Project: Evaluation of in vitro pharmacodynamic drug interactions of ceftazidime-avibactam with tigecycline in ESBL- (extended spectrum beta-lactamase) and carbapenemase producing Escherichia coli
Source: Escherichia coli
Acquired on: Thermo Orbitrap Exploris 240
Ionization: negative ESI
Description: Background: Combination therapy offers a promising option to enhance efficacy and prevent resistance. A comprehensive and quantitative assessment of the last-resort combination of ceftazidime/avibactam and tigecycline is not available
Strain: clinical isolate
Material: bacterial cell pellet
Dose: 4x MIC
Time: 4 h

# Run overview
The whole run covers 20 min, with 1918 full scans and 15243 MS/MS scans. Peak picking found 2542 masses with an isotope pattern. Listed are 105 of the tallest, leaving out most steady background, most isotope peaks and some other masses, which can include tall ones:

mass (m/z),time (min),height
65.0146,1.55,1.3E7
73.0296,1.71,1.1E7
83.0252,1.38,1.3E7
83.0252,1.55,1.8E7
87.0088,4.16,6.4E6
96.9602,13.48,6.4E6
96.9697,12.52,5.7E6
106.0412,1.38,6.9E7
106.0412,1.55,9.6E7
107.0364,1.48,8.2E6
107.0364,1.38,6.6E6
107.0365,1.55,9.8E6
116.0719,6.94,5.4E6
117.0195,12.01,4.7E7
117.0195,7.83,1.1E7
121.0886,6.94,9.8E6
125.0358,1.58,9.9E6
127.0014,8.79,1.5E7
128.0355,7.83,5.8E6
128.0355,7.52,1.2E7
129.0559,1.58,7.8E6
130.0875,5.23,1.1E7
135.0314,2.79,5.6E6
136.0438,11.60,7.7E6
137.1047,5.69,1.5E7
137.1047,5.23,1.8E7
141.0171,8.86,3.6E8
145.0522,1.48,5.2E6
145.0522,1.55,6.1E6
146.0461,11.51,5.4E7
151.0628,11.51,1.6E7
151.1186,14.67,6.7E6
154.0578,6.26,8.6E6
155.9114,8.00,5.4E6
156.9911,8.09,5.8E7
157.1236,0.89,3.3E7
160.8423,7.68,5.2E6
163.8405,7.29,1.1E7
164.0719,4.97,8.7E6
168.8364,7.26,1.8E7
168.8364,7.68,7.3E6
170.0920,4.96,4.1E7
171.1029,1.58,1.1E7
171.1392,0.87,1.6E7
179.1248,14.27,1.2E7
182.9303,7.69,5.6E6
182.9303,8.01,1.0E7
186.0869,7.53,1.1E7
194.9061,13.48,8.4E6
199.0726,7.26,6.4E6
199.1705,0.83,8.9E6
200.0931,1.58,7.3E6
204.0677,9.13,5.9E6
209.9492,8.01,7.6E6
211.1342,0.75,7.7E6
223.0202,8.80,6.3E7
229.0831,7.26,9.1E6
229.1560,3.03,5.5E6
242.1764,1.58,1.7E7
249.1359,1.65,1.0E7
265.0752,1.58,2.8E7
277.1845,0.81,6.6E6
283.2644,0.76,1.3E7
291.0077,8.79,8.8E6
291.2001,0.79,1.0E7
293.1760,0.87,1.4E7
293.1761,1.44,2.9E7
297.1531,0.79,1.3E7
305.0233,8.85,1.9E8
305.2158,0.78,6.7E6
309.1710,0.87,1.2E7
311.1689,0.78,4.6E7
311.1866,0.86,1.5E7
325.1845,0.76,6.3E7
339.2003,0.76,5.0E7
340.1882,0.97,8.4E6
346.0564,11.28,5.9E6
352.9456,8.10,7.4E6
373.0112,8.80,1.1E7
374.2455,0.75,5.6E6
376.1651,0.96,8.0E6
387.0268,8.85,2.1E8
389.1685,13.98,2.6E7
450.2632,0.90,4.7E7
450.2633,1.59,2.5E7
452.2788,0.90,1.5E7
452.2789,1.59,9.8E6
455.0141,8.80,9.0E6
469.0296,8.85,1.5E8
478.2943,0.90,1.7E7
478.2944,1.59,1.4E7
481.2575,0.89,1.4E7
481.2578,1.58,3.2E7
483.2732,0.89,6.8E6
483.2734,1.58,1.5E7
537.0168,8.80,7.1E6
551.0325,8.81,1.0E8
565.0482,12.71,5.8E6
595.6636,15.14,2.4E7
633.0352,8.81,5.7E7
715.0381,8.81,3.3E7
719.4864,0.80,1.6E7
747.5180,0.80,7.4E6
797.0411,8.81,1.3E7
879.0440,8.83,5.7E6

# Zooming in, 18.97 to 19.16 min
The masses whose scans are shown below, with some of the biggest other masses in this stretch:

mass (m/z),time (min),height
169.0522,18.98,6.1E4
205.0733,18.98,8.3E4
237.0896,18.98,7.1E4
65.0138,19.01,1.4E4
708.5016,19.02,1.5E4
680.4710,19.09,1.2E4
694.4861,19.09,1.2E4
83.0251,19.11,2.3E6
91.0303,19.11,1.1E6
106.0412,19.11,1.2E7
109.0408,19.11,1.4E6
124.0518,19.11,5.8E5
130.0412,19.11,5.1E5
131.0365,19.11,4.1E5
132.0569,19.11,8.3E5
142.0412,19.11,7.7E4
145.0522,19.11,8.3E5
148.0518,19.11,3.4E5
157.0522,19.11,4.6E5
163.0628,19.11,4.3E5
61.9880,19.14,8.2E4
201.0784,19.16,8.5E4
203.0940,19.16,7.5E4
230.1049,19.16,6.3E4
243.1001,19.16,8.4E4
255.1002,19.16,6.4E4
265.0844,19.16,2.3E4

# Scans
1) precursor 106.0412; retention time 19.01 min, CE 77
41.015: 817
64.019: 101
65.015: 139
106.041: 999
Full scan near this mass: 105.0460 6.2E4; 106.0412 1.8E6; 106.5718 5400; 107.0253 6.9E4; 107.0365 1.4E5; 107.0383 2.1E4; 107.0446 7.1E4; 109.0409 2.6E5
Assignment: Ion C5H4N3-, likely [M-H]- of C5H5N3; structure open. (p = 0.90).
Possible structures for C5H5N3 [M-H]- (probability): 5-ethynyl-1H-imidazol-2-amine, C#Cc1cnc(N)[nH]1: 10% | CC(CC#N)=NC#N (in silico): 4% | something else: 86%
Peaks: 106.041 C5H4N3- (precursor) | 65.015 C3HN2- | 64.019 C4H2N-

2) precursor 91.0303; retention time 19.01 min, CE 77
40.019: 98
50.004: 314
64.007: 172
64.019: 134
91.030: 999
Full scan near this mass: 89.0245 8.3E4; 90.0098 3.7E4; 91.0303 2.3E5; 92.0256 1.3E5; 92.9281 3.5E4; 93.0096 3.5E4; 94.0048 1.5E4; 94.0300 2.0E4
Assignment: Ion formula C5H3N2-; adduct and structure open. (p = 1.00).
Peaks: 91.030 C5H3N2- (precursor) | 64.019 C4H2N- | 64.007 C3N2-• | 50.004 C3N-

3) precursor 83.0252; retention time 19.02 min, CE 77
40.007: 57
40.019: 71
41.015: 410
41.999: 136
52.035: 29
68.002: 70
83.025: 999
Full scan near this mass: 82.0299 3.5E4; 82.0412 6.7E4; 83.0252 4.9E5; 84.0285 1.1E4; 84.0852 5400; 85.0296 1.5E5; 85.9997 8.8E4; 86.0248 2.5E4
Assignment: Ion C3H3N2O-, likely [M-H]- of C3H4N2O; structure open. (p = 0.98).
Possible structures for C3H4N2O [M-H]- (probability): N-cyanoacetamide, CC(=O)NC#N: 31% | something else: 69%
Peaks: 83.025 C3H3N2O- (precursor) | 68.002 C2N2O-• | 41.999 CNO- | 40.019 C2H2N-

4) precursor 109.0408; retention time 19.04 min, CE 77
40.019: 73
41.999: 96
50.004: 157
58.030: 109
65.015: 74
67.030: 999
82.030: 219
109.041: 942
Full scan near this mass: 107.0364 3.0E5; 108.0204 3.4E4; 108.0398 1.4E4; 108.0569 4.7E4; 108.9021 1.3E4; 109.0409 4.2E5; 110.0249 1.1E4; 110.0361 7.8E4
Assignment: Ion C5H5N2O-, likely [M-H]- of C5H6N2O; structure open. (p = 0.99).
Possible structures for C5H6N2O [M-H]- (probability): N-[(Z)-2-cyanoethenyl]acetamide, CC(=O)NC=CC#N: 30% | N-(1-cyanoethenyl)acetamide, C=C(C#N)NC(C)=O: 8% | something else: 62%
Peaks: 109.041 C5H5N2O- (precursor) | 82.030 C4H4NO- | 67.030 C3H3N2- | 65.015 C3HN2- | 50.004 C3N- | 41.999 CNO- | 40.019 C2H2N-

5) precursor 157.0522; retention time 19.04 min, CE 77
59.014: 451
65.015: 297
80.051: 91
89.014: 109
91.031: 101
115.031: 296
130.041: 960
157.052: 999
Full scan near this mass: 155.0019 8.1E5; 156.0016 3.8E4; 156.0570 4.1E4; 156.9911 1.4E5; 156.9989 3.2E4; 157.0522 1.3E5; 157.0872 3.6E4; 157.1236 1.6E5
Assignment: Ion C8H5N4-, likely [M-H]- of C8H6N4; structure open. (p = 0.92).
Possible structures for C8H6N4 [M-H]- (probability): [3-(cyanoamino)phenyl]cyanamide, N#CNc1cccc(NC#N)c1: 6% | [2-(cyanoamino)phenyl]cyanamide, N#CNc1ccccc1NC#N: 6% | quinoxaline-2,3-diimine, N=C1N=c2ccccc2=NC1=N: 5% | [4-(cyanoamino)phenyl]cyanamide, N#CNc1ccc(NC#N)cc1: 4% | something else: 79%
Peaks: 157.052 C8H5N4- (precursor) | 130.041 C7H4N3- | 91.031 C5H3N2- | 65.015 C3HN2-

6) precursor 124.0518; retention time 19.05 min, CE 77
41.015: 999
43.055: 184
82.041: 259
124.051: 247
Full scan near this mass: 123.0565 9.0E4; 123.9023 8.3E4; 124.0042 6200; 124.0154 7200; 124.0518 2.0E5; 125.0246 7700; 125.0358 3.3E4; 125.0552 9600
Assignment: Ion C5H6N3O-, likely [M-H]- of C5H7N3O; structure open. (p = 0.91).
Peaks: 124.051 C5H6N3O- (precursor) | 82.041 C3H4N3-

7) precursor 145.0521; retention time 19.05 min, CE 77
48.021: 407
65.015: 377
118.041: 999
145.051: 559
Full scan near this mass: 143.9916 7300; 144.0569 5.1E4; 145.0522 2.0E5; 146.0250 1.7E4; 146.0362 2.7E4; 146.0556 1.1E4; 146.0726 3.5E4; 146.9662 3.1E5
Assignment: Ion C7H5N4-, likely [M-H]- of C7H6N4; structure open. (p = 0.92).
Possible structures for C7H6N4 [M-H]- (probability): 3-(1H-imidazol-2-yl)pyrrol-2-imine, N=C1N=CC=C1c1ncc[nH]1: 14% | 2-(1H-pyrazol-5-yl)pyrazine, c1cnc(-c2ccn[nH]2)cn1: 7% | 4,7-dihydropyrazolo[1,5-a]pyrimidine-6-carbonitrile, N#CC1=CNc2ccnn2C1: 4% | something else: 75%
Peaks: 145.051 C7H5N4- (precursor) | 118.041 C6H4N3- | 65.015 C3HN2-

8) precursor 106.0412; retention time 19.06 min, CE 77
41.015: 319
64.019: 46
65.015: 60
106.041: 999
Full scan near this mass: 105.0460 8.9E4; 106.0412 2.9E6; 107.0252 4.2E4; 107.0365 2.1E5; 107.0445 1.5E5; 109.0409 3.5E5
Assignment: Ion C5H4N3-, likely [M-H]- of C5H5N3; structure open. (p = 0.90).
Peaks: 106.041 C5H4N3- (precursor) | 65.015 C3HN2- | 64.019 C4H2N-

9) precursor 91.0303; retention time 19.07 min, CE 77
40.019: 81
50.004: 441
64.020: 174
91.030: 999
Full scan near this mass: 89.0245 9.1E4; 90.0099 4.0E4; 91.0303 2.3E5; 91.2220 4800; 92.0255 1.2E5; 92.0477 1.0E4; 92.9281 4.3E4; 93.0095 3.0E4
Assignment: Ion C5H3N2-, likely [M-H]- of C5H4N2; structure open. (p = 0.98).
Possible structures for C5H4N2 [M-H]- (probability): Pyrrole-2-carbonitrile, N#Cc1ccc[nH]1: 13% | 1H-pyrrole-3-carbonitrile, N#Cc1cc[nH]c1: 9% | something else: 78%
Peaks: 91.030 C5H3N2- (precursor) | 64.020 C4H2N- | 50.004 C3N-

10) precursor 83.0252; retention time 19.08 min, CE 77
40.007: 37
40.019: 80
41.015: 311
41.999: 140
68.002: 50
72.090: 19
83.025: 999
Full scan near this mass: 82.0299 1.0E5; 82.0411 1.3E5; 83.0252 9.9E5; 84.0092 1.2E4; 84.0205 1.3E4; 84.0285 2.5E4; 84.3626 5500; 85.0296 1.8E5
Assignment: Ion formula C3H3N2O-; adduct and structure open. (p = 1.00).
Peaks: 83.025 C3H3N2O- (precursor) | 68.002 C2N2O-• | 41.999 CNO- | 40.019 C2H2N-

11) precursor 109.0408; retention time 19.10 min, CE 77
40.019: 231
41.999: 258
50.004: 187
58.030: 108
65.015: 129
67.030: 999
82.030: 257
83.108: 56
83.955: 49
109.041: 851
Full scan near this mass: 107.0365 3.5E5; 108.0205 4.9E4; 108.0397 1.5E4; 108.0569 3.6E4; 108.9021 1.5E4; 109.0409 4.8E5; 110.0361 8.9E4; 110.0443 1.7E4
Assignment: Ion C5H5N2O-, likely [M-H]- of C5H6N2O; structure open. (p = 0.99).
Possible structures for C5H6N2O [M-H]- (probability): N-[(Z)-2-cyanoethenyl]acetamide, CC(=O)NC=CC#N: 30% | N-(1-cyanoethenyl)acetamide, C=C(C#N)NC(C)=O: 8% | something else: 62%
Peaks: 109.041 C5H5N2O- (precursor) | 82.030 C4H4NO- | 67.030 C3H3N2- | 65.015 C3HN2- | 50.004 C3N- | 41.999 CNO- | 40.019 C2H2N-

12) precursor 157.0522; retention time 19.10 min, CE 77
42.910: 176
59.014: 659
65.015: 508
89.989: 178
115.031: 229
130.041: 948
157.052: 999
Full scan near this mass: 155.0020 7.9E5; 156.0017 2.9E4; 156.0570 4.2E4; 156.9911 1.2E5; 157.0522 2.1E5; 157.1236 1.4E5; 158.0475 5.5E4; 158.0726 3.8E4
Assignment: Ion C8H5N4-, likely [M-H]- of C8H6N4; structure open. (p = 0.92).
Possible structures for C8H6N4 [M-H]- (probability): [3-(cyanoamino)phenyl]cyanamide, N#CNc1cccc(NC#N)c1: 6% | [2-(cyanoamino)phenyl]cyanamide, N#CNc1ccccc1NC#N: 6% | quinoxaline-2,3-diimine, N=C1N=c2ccccc2=NC1=N: 5% | [4-(cyanoamino)phenyl]cyanamide, N#CNc1ccc(NC#N)cc1: 4% | something else: 79%
Peaks: 157.052 C8H5N4- (precursor) | 130.041 C7H4N3- | 65.015 C3HN2-

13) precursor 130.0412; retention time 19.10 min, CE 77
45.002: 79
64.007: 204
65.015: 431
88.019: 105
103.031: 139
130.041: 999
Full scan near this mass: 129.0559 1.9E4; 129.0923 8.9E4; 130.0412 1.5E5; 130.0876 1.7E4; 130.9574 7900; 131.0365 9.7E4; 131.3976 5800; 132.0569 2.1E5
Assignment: Ion formula C7H4N3-; adduct and structure open. (p = 1.00).
Peaks: 130.041 C7H4N3- (precursor) | 65.015 C3HN2- | 64.007 C3N2-•

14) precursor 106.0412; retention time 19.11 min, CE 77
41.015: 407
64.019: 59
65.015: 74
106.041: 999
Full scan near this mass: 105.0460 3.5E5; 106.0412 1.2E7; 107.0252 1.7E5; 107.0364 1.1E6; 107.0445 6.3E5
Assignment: Ion formula C5H4N3-; adduct and structure open. (p = 1.00).
Peaks: 106.041 C5H4N3- (precursor) | 65.015 C3HN2- | 64.019 C4H2N-

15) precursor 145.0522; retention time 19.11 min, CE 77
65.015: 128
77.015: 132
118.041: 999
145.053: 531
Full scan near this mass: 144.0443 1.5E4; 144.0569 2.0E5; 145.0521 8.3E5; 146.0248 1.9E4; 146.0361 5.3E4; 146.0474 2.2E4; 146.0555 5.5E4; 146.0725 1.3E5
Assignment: Ion C7H5N4-, likely [M-H]- of C7H6N4; structure open. (p = 0.99).
Peaks: 145.053 C7H5N4- (precursor) | 118.041 C6H4N3- | 77.015 C4HN2- | 65.015 C3HN2-

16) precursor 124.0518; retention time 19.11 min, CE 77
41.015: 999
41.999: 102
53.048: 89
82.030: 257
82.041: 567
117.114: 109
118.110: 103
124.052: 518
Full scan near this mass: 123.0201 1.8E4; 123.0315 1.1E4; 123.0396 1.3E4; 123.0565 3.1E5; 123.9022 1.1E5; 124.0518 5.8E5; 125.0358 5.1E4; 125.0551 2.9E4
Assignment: Ion formula C5H6N3O-; adduct and structure open. (p = 1.00).
Peaks: 124.052 C5H6N3O- (precursor) | 82.041 C3H4N3- | 82.030 C4H4NO- | 41.999 CNO-

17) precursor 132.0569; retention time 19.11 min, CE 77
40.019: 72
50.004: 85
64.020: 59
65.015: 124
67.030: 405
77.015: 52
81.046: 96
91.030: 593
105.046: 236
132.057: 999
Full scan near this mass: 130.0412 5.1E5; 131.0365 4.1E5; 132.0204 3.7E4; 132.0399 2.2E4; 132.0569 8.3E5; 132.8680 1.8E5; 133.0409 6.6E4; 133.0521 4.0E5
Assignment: Ion formula C7H6N3-; adduct and structure open. (p = 1.00).
Peaks: 132.057 C7H6N3- (precursor) | 105.046 C6H5N2- | 91.030 C5H3N2- | 77.015 C4HN2- | 67.030 C3H3N2- | 65.015 C3HN2- | 64.020 C4H2N- | 50.004 C3N- | 40.019 C2H2N-

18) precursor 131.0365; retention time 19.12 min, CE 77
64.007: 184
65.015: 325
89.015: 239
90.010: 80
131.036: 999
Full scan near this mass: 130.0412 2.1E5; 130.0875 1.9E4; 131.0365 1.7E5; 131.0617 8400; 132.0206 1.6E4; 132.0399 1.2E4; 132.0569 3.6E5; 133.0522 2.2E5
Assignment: Ion formula C6H3N4-; adduct and structure open. (p = 1.00).
Peaks: 131.036 C6H3N4- (precursor) | 90.010 C4N3- | 65.015 C3HN2- | 64.007 C3N2-•

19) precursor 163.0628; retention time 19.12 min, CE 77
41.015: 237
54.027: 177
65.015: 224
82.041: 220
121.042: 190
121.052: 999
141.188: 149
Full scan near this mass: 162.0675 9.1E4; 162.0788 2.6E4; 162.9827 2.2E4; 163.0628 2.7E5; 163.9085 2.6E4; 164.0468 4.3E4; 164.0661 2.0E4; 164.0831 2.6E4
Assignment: Ion C7H7N4O-, likely [M-H]- of C7H8N4O; structure open. (p = 0.94).
Possible structures for C7H8N4O [M-H]- (probability): 2,5-dimethyl-1H-[1,2,4]triazolo[1,5-a]pyrimidin-7-one, Cc1cc(=O)n2[nH]c(C)nc2n1: 12% | 2-amino-5-methyl-6H-pyrazolo[1,5-a]pyrimidin-7-one, CC1=Nc2cc(N)nn2C(=O)C1: 4% | something else: 84%
Peaks: 121.052 C5H5N4- | 82.041 C3H4N3- | 65.015 C3HN2-

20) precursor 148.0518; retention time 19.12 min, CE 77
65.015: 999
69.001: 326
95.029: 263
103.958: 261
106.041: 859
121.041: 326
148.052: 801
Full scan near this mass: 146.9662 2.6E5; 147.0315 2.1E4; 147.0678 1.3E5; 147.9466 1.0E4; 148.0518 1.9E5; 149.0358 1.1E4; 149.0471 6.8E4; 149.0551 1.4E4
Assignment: Ion C7H6N3O-, likely [M-H]- of C7H7N3O; structure open. (p = 0.92).
Possible structures for C7H7N3O [M-H]- (probability): 5-methyl-1H-pyrazolo[1,5-a]pyrimidin-7-one, Cc1cc(=O)n2[nH]ccc2n1: 10% | 4-amino-6-methyl-2-oxo-1H-pyridine-3-carbonitrile, Cc1cc(N)c(C#N)c(=O)[nH]1: 3% | something else: 87%
Peaks: 148.052 C7H6N3O- (precursor) | 121.041 C6H5N2O- | 106.041 C5H4N3- | 65.015 C3HN2-

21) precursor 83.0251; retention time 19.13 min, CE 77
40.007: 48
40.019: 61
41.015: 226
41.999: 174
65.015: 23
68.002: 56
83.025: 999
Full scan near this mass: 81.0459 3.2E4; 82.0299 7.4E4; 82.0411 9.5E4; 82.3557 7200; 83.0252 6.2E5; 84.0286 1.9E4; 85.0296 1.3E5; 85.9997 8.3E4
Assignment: Ion formula C3H3N2O-; adduct and structure open. (p = 1.00).
Peaks: 83.025 C3H3N2O- (precursor) | 68.002 C2N2O-• | 65.015 C3HN2- | 41.999 CNO- | 40.019 C2H2N-

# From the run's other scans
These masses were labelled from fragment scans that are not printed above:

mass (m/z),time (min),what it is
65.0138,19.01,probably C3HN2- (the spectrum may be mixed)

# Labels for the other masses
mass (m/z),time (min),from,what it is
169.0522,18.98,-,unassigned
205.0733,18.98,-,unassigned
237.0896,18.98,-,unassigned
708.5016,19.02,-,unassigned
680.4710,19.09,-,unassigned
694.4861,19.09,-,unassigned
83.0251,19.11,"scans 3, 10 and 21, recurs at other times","probably C3H4N2O [M-H]- (perhaps background, or a peak's tail)"
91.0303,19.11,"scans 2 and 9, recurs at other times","probably C5H4N2 [M-H]- (perhaps background, or a peak's tail)"
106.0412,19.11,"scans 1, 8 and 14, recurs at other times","probably C5H5N3 [M-H]- (perhaps background, or a peak's tail)"
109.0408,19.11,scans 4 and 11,probably C5H6N2O [M-H]-
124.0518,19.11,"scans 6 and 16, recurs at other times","probably C5H7N3O [M-H]- (perhaps background, or a peak's tail)"
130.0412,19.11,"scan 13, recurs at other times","C7H4N3- (perhaps background, or a peak's tail)"
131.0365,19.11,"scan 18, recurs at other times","C6H3N4- (perhaps background, or a peak's tail)"
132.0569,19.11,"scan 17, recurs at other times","C7H6N3- (perhaps background, or a peak's tail)"
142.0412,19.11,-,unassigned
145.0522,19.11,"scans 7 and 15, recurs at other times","probably C7H6N4 [M-H]- (perhaps background, or a peak's tail)"
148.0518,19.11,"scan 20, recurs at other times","probably C7H7N3O [M-H]- (perhaps background, or a peak's tail)"
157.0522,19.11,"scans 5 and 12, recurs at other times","probably C8H6N4 [M-H]- (perhaps background, or a peak's tail)"
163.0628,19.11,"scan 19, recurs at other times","probably C7H8N4O [M-H]- (perhaps background, or a peak's tail)"
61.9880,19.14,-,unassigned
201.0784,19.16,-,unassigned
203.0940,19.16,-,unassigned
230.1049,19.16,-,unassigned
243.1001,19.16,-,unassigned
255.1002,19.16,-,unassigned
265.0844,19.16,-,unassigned